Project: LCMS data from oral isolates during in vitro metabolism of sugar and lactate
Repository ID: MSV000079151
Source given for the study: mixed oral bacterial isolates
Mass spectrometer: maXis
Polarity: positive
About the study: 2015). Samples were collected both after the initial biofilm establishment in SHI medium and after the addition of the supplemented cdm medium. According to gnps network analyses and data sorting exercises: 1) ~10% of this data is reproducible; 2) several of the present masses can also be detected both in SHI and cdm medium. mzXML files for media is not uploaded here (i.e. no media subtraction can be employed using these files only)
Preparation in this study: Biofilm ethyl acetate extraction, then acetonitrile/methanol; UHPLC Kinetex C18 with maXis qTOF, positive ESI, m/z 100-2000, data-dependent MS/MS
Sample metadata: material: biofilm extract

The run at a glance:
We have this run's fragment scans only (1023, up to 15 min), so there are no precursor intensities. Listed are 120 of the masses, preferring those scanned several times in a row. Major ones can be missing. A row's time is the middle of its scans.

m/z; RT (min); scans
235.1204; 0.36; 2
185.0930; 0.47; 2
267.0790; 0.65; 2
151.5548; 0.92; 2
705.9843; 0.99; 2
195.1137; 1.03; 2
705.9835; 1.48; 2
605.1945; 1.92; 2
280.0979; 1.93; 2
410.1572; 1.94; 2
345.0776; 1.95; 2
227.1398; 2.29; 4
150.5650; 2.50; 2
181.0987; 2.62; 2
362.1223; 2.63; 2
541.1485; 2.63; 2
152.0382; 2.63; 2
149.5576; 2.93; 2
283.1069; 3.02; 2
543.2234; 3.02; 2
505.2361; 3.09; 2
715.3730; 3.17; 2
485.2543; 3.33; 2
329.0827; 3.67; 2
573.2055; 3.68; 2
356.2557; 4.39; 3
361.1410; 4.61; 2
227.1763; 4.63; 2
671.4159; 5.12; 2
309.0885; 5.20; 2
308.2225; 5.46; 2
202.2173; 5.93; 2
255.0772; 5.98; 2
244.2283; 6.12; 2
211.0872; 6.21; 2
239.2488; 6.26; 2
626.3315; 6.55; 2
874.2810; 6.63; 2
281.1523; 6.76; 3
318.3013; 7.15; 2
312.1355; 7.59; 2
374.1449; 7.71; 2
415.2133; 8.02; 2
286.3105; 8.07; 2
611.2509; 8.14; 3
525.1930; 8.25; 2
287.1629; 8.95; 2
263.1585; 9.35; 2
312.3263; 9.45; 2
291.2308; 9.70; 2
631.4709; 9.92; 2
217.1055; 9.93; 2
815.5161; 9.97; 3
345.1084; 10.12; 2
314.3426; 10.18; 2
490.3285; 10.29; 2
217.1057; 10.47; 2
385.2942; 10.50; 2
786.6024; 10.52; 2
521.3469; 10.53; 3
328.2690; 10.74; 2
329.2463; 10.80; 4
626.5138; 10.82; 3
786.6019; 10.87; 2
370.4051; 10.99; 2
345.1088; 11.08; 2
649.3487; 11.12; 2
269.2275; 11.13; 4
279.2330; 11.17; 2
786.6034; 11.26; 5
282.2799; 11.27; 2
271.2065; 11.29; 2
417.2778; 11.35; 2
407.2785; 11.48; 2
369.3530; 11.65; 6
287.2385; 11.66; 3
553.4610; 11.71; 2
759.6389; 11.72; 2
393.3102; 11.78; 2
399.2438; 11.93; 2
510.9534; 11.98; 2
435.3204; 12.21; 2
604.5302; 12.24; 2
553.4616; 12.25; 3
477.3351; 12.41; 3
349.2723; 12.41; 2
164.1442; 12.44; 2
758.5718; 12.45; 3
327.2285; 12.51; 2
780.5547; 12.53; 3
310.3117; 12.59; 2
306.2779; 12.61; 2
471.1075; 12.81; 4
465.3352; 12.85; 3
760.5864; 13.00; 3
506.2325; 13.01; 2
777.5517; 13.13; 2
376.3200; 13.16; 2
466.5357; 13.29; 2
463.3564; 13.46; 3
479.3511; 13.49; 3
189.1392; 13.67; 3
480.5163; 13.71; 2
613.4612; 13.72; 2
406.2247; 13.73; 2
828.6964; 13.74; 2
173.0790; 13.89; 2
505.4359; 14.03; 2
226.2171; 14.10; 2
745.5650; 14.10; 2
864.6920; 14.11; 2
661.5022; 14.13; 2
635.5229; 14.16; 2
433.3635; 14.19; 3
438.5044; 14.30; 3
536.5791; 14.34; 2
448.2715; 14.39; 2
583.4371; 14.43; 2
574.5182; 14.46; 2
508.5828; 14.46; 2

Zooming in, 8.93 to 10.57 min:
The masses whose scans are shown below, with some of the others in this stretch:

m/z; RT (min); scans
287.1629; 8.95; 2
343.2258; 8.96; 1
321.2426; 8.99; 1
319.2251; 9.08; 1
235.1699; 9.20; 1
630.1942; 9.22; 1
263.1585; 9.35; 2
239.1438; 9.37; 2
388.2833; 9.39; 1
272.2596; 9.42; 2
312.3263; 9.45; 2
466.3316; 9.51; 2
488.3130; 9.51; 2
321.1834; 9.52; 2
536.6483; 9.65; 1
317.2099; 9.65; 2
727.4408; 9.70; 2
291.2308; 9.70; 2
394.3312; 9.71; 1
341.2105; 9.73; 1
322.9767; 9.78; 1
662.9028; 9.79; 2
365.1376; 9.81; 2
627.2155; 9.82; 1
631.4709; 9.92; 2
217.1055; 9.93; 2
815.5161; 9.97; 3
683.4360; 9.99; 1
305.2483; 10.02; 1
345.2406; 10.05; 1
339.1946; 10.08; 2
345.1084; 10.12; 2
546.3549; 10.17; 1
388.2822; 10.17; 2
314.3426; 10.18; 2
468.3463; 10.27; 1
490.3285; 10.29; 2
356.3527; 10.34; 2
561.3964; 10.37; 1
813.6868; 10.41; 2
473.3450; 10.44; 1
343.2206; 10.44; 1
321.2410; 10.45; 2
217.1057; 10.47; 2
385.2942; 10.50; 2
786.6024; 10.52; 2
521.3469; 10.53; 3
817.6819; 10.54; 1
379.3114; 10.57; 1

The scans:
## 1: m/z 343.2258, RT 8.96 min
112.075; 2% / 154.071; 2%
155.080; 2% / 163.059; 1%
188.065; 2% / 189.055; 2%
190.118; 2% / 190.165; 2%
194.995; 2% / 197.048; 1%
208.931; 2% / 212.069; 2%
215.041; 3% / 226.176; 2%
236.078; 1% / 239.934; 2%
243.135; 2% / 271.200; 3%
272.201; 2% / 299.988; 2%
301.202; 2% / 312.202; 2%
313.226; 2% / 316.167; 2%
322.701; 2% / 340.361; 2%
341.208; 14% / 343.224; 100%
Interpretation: Best ion formula, uncertain: C20H32NaO3+. Another ion of the same compound would help confirm this.

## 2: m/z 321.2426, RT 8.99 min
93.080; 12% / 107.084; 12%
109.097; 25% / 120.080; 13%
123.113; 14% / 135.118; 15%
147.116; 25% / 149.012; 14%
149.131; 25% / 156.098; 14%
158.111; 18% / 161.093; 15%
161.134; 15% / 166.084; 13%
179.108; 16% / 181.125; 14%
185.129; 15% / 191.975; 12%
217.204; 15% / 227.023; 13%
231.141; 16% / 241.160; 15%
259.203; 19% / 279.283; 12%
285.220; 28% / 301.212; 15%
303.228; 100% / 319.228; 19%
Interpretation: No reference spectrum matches. Tentative formulas, best first: C20H33O3+, score 0.59. If C20H33O3+: fragments: 303.228 C20H31O2+, 285.220 C20H29O+, 259.203 C18H27O+, 241.160 C17H21O+, 179.108 C11H15O2+, 161.134 C12H17+, 149.131 C11H17+, 147.116 C11H15+, 135.118 C10H15+, 107.084 C8H11+. Mass differences fit H2O to 303.228, 2 H2O to 285.220.

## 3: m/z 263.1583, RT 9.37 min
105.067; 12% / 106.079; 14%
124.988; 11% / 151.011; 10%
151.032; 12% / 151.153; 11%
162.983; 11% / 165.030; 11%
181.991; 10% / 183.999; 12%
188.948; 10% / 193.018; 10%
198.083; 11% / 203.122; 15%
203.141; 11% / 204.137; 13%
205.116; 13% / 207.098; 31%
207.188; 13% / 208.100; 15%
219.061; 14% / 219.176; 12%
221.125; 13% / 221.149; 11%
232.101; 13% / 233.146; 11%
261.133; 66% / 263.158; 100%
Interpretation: Best ion formula, uncertain: C15H23N2S+. This scan alone may not settle the call. Some main peaks are unassigned, so the spectrum may be mixed.

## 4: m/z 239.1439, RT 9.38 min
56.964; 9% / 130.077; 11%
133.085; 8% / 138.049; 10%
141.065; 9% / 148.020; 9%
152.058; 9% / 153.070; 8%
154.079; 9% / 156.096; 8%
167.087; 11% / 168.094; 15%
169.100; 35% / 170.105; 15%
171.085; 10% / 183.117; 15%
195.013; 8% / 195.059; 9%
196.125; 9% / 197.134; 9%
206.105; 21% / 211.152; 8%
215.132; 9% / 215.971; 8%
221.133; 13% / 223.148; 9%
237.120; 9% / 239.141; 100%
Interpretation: Ion formula C17H19O+; adduct and structure open.

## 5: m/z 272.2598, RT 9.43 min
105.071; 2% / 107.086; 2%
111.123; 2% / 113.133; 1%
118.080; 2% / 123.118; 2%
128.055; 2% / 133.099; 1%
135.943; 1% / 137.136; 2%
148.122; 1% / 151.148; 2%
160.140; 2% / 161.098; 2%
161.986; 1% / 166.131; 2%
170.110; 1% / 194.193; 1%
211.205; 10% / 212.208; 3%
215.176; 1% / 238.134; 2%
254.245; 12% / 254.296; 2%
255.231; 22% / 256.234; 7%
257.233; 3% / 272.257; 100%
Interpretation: Tentatively Myristoyl Ethanolamide, CCCCCCCCCCCCCC(=O)NCCO or a related isomer (C16H33NO2, [M+H]+). Estimated probability 0.57.
Peaks: 105.071 = C8H9+; 107.086 = C8H11+; 113.133 = C8H17+; 123.118 = C9H15+; 133.099 = C10H13+; 211.205 = C14H27O+ loss of C2H7NO; 254.245 = C16H32NO+ loss of H2O; 255.231 = C16H31O2+ loss of NH3; 272.257 = precursor
Possible structures for C16H33NO2 [M+H]+ (probability): Myristoyl Ethanolamide, CCCCCCCCCCCCCC(=O)NCCO 0.15; none of these 0.85

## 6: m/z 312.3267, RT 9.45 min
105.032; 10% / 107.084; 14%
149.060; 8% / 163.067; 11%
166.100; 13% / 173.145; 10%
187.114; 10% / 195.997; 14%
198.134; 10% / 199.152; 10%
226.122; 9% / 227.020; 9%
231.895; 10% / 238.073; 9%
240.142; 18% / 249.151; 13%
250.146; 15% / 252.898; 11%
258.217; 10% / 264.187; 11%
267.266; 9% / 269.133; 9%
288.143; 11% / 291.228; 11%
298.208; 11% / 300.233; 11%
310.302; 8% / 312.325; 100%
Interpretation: Best ion formula, uncertain: C20H42NO+. This spectrum alone may not be enough to confirm it. Some main peaks are unassigned, so the spectrum may be mixed.

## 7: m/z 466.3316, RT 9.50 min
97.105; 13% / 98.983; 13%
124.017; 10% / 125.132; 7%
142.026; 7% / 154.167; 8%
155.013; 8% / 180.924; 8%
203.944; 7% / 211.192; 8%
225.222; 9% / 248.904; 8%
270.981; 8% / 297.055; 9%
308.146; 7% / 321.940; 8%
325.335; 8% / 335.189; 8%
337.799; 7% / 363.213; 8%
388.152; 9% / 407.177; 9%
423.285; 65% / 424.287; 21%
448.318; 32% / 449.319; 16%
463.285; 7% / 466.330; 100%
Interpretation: Ion formula C23H49NO6P+; adduct and structure open. This scan alone may not settle the call.

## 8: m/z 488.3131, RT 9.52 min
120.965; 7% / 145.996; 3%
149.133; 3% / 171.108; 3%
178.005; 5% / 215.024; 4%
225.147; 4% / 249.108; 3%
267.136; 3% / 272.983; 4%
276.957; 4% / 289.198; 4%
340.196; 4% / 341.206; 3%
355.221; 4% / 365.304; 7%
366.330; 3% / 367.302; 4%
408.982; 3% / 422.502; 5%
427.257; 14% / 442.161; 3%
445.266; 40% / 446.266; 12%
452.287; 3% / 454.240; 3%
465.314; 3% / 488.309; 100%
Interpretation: Likely the lipid LPE O-18:1 (C23H48NO6P, [M+Na]+). Estimated probability 0.74.
Peaks: 145.996 = C2H6NNaO3P+; 149.133 = C11H17+; 365.304 = C21H42NaO3+; 427.257 = C21H41NaO5P+ loss of C2H7NO; 445.266 = C21H43NaO6P+ loss of C2H5N; 446.266 = C20H42NNaO6P+ loss of C3H6; 488.309 = precursor

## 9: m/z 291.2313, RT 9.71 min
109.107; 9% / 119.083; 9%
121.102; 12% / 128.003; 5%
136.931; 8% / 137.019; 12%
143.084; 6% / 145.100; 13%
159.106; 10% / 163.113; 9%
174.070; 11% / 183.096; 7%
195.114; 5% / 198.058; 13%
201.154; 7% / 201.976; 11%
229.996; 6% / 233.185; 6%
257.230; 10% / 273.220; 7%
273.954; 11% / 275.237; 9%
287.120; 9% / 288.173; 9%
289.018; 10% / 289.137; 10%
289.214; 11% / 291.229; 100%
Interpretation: Best ion formula, uncertain: C19H31O2+. This scan alone may not settle the call.

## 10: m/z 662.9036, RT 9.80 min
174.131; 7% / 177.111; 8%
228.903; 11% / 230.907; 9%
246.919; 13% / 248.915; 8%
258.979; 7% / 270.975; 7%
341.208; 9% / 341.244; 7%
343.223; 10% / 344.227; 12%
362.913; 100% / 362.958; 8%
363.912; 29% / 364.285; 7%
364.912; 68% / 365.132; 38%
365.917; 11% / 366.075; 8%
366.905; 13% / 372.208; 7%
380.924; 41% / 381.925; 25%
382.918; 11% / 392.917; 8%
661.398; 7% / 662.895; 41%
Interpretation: Reads as inorganic or metal-containing ion. This scan alone may not settle the call. Estimated probability 0.78.

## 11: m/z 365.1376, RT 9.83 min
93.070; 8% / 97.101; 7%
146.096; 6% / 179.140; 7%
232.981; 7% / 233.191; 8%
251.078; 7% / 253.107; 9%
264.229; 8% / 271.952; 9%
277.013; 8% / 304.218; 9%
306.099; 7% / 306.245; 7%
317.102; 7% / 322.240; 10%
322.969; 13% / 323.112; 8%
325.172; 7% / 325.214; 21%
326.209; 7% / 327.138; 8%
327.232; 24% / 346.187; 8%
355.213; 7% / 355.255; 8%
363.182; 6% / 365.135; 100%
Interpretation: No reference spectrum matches. No formula scored well. By mass alone: 97.101 C7H13+, 93.070 C7H9+.

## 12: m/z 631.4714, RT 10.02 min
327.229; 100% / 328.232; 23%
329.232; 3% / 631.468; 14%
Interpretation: Best ion formula, uncertain: C40H64NaO4+. This scan alone may not settle the call. Estimated probability 0.70.

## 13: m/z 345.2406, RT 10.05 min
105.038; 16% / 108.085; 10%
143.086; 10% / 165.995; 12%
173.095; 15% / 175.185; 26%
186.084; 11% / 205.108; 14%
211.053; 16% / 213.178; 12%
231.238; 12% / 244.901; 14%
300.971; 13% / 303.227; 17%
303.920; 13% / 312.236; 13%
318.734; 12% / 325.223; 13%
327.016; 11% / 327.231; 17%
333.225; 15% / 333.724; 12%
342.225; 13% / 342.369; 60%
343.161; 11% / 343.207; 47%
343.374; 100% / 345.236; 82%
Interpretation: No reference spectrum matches. No formula scored well. Mass differences fit H2O to 327.231, C2H2O to 303.227.

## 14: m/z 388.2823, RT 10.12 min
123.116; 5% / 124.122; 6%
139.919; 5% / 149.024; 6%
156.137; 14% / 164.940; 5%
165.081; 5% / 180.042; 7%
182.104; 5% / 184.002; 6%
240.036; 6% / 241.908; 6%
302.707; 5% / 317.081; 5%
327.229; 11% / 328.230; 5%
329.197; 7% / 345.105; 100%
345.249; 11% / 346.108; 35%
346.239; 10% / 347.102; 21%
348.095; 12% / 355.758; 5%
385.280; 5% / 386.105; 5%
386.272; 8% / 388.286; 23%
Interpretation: Best ion formula, uncertain: C22H39NNaO3+. Another ion of the same compound would help confirm this. Some main peaks are unassigned, so the spectrum may be mixed.

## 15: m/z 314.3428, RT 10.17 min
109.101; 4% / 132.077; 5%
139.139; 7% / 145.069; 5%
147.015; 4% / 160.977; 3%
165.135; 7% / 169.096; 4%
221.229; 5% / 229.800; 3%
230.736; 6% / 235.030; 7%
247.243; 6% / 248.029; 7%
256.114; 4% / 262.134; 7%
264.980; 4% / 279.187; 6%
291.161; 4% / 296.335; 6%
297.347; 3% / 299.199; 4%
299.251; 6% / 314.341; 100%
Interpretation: Best ion formula, uncertain: C20H44NO+. This scan alone may not settle the call.

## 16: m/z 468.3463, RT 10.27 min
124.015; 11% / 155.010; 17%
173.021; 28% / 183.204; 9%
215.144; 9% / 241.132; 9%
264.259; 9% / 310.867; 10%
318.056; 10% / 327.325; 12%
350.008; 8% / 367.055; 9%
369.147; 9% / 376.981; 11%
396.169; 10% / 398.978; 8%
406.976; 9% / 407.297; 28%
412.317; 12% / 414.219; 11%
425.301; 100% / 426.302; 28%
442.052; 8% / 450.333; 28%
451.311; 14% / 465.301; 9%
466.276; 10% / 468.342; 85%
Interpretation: Likely the lipid LPE O-18:0 (C23H50NO6P, [M+H]+). This scan alone may not settle the call. Estimated probability 0.73.
Peaks: 124.015 = C2H7NO3P+; 155.010 = C3H8O5P+; 173.021 = C3H10O6P+; 215.144 = C15H19O+; 327.325 = C21H43O2+; 412.317 = C20H47NO5P+ loss of C3H4O; 425.301 = C21H46O6P+ loss of C2H5N; 450.333 = C23H49NO5P+ loss of H2O; 468.342 = precursor

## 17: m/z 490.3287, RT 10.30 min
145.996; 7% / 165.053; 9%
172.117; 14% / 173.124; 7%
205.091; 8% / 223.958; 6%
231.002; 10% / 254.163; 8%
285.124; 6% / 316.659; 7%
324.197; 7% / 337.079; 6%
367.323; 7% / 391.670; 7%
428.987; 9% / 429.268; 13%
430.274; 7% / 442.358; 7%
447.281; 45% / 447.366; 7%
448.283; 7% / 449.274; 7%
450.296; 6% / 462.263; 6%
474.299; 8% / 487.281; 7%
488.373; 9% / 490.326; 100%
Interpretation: Comes out with scan 16, and together they fit one molecule, C23H50NO6P, as [M+H]+ there and [M+Na]+ here. The ion is then C23H50NNaO6P+.

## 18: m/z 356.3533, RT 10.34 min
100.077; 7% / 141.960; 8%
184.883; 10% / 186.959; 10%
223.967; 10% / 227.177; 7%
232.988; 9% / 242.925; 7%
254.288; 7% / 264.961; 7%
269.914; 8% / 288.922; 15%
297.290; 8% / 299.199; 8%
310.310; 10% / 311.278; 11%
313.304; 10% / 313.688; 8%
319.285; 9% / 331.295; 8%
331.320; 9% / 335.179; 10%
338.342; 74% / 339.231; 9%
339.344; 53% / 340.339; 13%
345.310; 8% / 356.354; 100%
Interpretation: Best ion formula, uncertain: C22H46NO2+.

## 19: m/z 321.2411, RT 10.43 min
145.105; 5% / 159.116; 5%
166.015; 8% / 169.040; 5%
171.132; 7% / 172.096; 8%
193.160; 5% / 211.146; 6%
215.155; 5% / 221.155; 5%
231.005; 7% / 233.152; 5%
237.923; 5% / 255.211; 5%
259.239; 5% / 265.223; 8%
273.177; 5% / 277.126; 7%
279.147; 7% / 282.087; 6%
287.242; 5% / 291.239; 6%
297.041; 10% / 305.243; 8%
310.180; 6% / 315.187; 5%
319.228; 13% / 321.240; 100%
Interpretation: Best ion formula, uncertain: C20H33O3+. This scan alone may not settle the call.

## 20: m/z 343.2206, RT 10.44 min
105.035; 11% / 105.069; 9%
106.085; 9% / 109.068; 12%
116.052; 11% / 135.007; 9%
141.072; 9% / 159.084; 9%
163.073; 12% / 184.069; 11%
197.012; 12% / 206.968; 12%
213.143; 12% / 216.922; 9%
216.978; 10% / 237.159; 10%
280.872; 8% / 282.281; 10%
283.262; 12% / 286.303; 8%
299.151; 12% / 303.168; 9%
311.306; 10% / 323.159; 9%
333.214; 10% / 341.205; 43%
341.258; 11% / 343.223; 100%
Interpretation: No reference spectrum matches. No formula scored well. By mass alone: 106.085 C4H12NO2+.

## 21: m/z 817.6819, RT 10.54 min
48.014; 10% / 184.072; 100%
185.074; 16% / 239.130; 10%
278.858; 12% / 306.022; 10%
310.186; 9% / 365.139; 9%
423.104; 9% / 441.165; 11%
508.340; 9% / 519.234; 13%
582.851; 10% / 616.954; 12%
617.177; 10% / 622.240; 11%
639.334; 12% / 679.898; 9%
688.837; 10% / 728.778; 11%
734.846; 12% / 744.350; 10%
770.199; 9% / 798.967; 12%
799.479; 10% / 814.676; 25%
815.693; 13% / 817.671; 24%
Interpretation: A weak lead: PC O-38:2, C46H90NO7P, [M+NH4]+.

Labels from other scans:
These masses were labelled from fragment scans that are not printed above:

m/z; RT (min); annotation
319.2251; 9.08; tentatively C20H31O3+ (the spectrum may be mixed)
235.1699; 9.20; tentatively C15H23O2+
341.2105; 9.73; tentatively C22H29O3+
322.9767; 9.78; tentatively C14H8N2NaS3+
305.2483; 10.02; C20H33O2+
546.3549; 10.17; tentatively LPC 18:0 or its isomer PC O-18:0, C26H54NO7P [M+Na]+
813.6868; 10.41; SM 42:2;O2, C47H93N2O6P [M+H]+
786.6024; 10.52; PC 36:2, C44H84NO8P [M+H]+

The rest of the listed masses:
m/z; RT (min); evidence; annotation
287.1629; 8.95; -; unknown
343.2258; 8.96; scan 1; tentatively C20H32NaO3+
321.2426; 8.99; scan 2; unknown
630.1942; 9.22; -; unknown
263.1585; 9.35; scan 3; tentatively C15H23N2S+ (the spectrum may be mixed)
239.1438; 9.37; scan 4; probably C17H19O+
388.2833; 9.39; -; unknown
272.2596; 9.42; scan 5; tentatively Myristoyl Ethanolamide or an isomer, C16H33NO2 [M+H]+
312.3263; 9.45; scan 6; tentatively C20H42NO+ (the spectrum may be mixed)
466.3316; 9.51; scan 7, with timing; probably [M+H]+ of the molecule that gives 488.3130 (likely LPE O-18:1)
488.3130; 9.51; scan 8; likely LPE O-18:1, C23H48NO6P [M+Na]+
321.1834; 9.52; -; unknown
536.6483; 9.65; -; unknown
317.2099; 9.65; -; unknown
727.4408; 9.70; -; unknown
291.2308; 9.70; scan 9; tentatively C19H31O2+
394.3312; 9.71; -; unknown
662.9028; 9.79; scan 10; probably an inorganic or metal-containing ion
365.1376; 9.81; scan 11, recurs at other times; unknown (perhaps background, or a peak's tail)
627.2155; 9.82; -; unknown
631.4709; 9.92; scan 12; tentatively C40H64NaO4+
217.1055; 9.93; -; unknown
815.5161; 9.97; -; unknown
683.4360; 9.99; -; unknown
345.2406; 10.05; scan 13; unknown
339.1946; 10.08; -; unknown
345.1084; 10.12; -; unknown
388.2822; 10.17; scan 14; tentatively C22H39NNaO3+ (the spectrum may be mixed)
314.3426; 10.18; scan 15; tentatively C20H44NO+
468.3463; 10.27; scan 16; likely LPE O-18:0, C23H50NO6P [M+H]+
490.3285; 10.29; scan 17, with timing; probably [M+Na]+ of the molecule that gives 468.3463 (likely LPE O-18:0)
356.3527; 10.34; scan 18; tentatively C22H46NO2+
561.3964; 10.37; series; likely a PEG-type polymer or detergent, in a series 44.026 Da apart in neutral mass
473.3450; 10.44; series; likely a PEG-type polymer or detergent, in a series 44.026 Da apart in neutral mass
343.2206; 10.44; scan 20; unknown
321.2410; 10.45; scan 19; tentatively C20H33O3+
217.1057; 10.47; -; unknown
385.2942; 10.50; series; likely a PEG-type polymer or detergent, in a series 44.026 Da apart in neutral mass
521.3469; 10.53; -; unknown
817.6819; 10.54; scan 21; tentatively PC O-38:2, C46H90NO7P [M+NH4]+
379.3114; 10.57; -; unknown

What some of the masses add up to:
- At 9.51 min, 2 masses probably come from one molecule, likely LPE O-18:1 (C23H48NO6P): 488.3130 [M+Na]+ and 466.3316 [M+H]+.
- At 10.27 min, 2 masses probably come from one molecule, likely LPE O-18:0 (C23H50NO6P): 468.3463 [M+H]+ and 490.3285 [M+Na]+.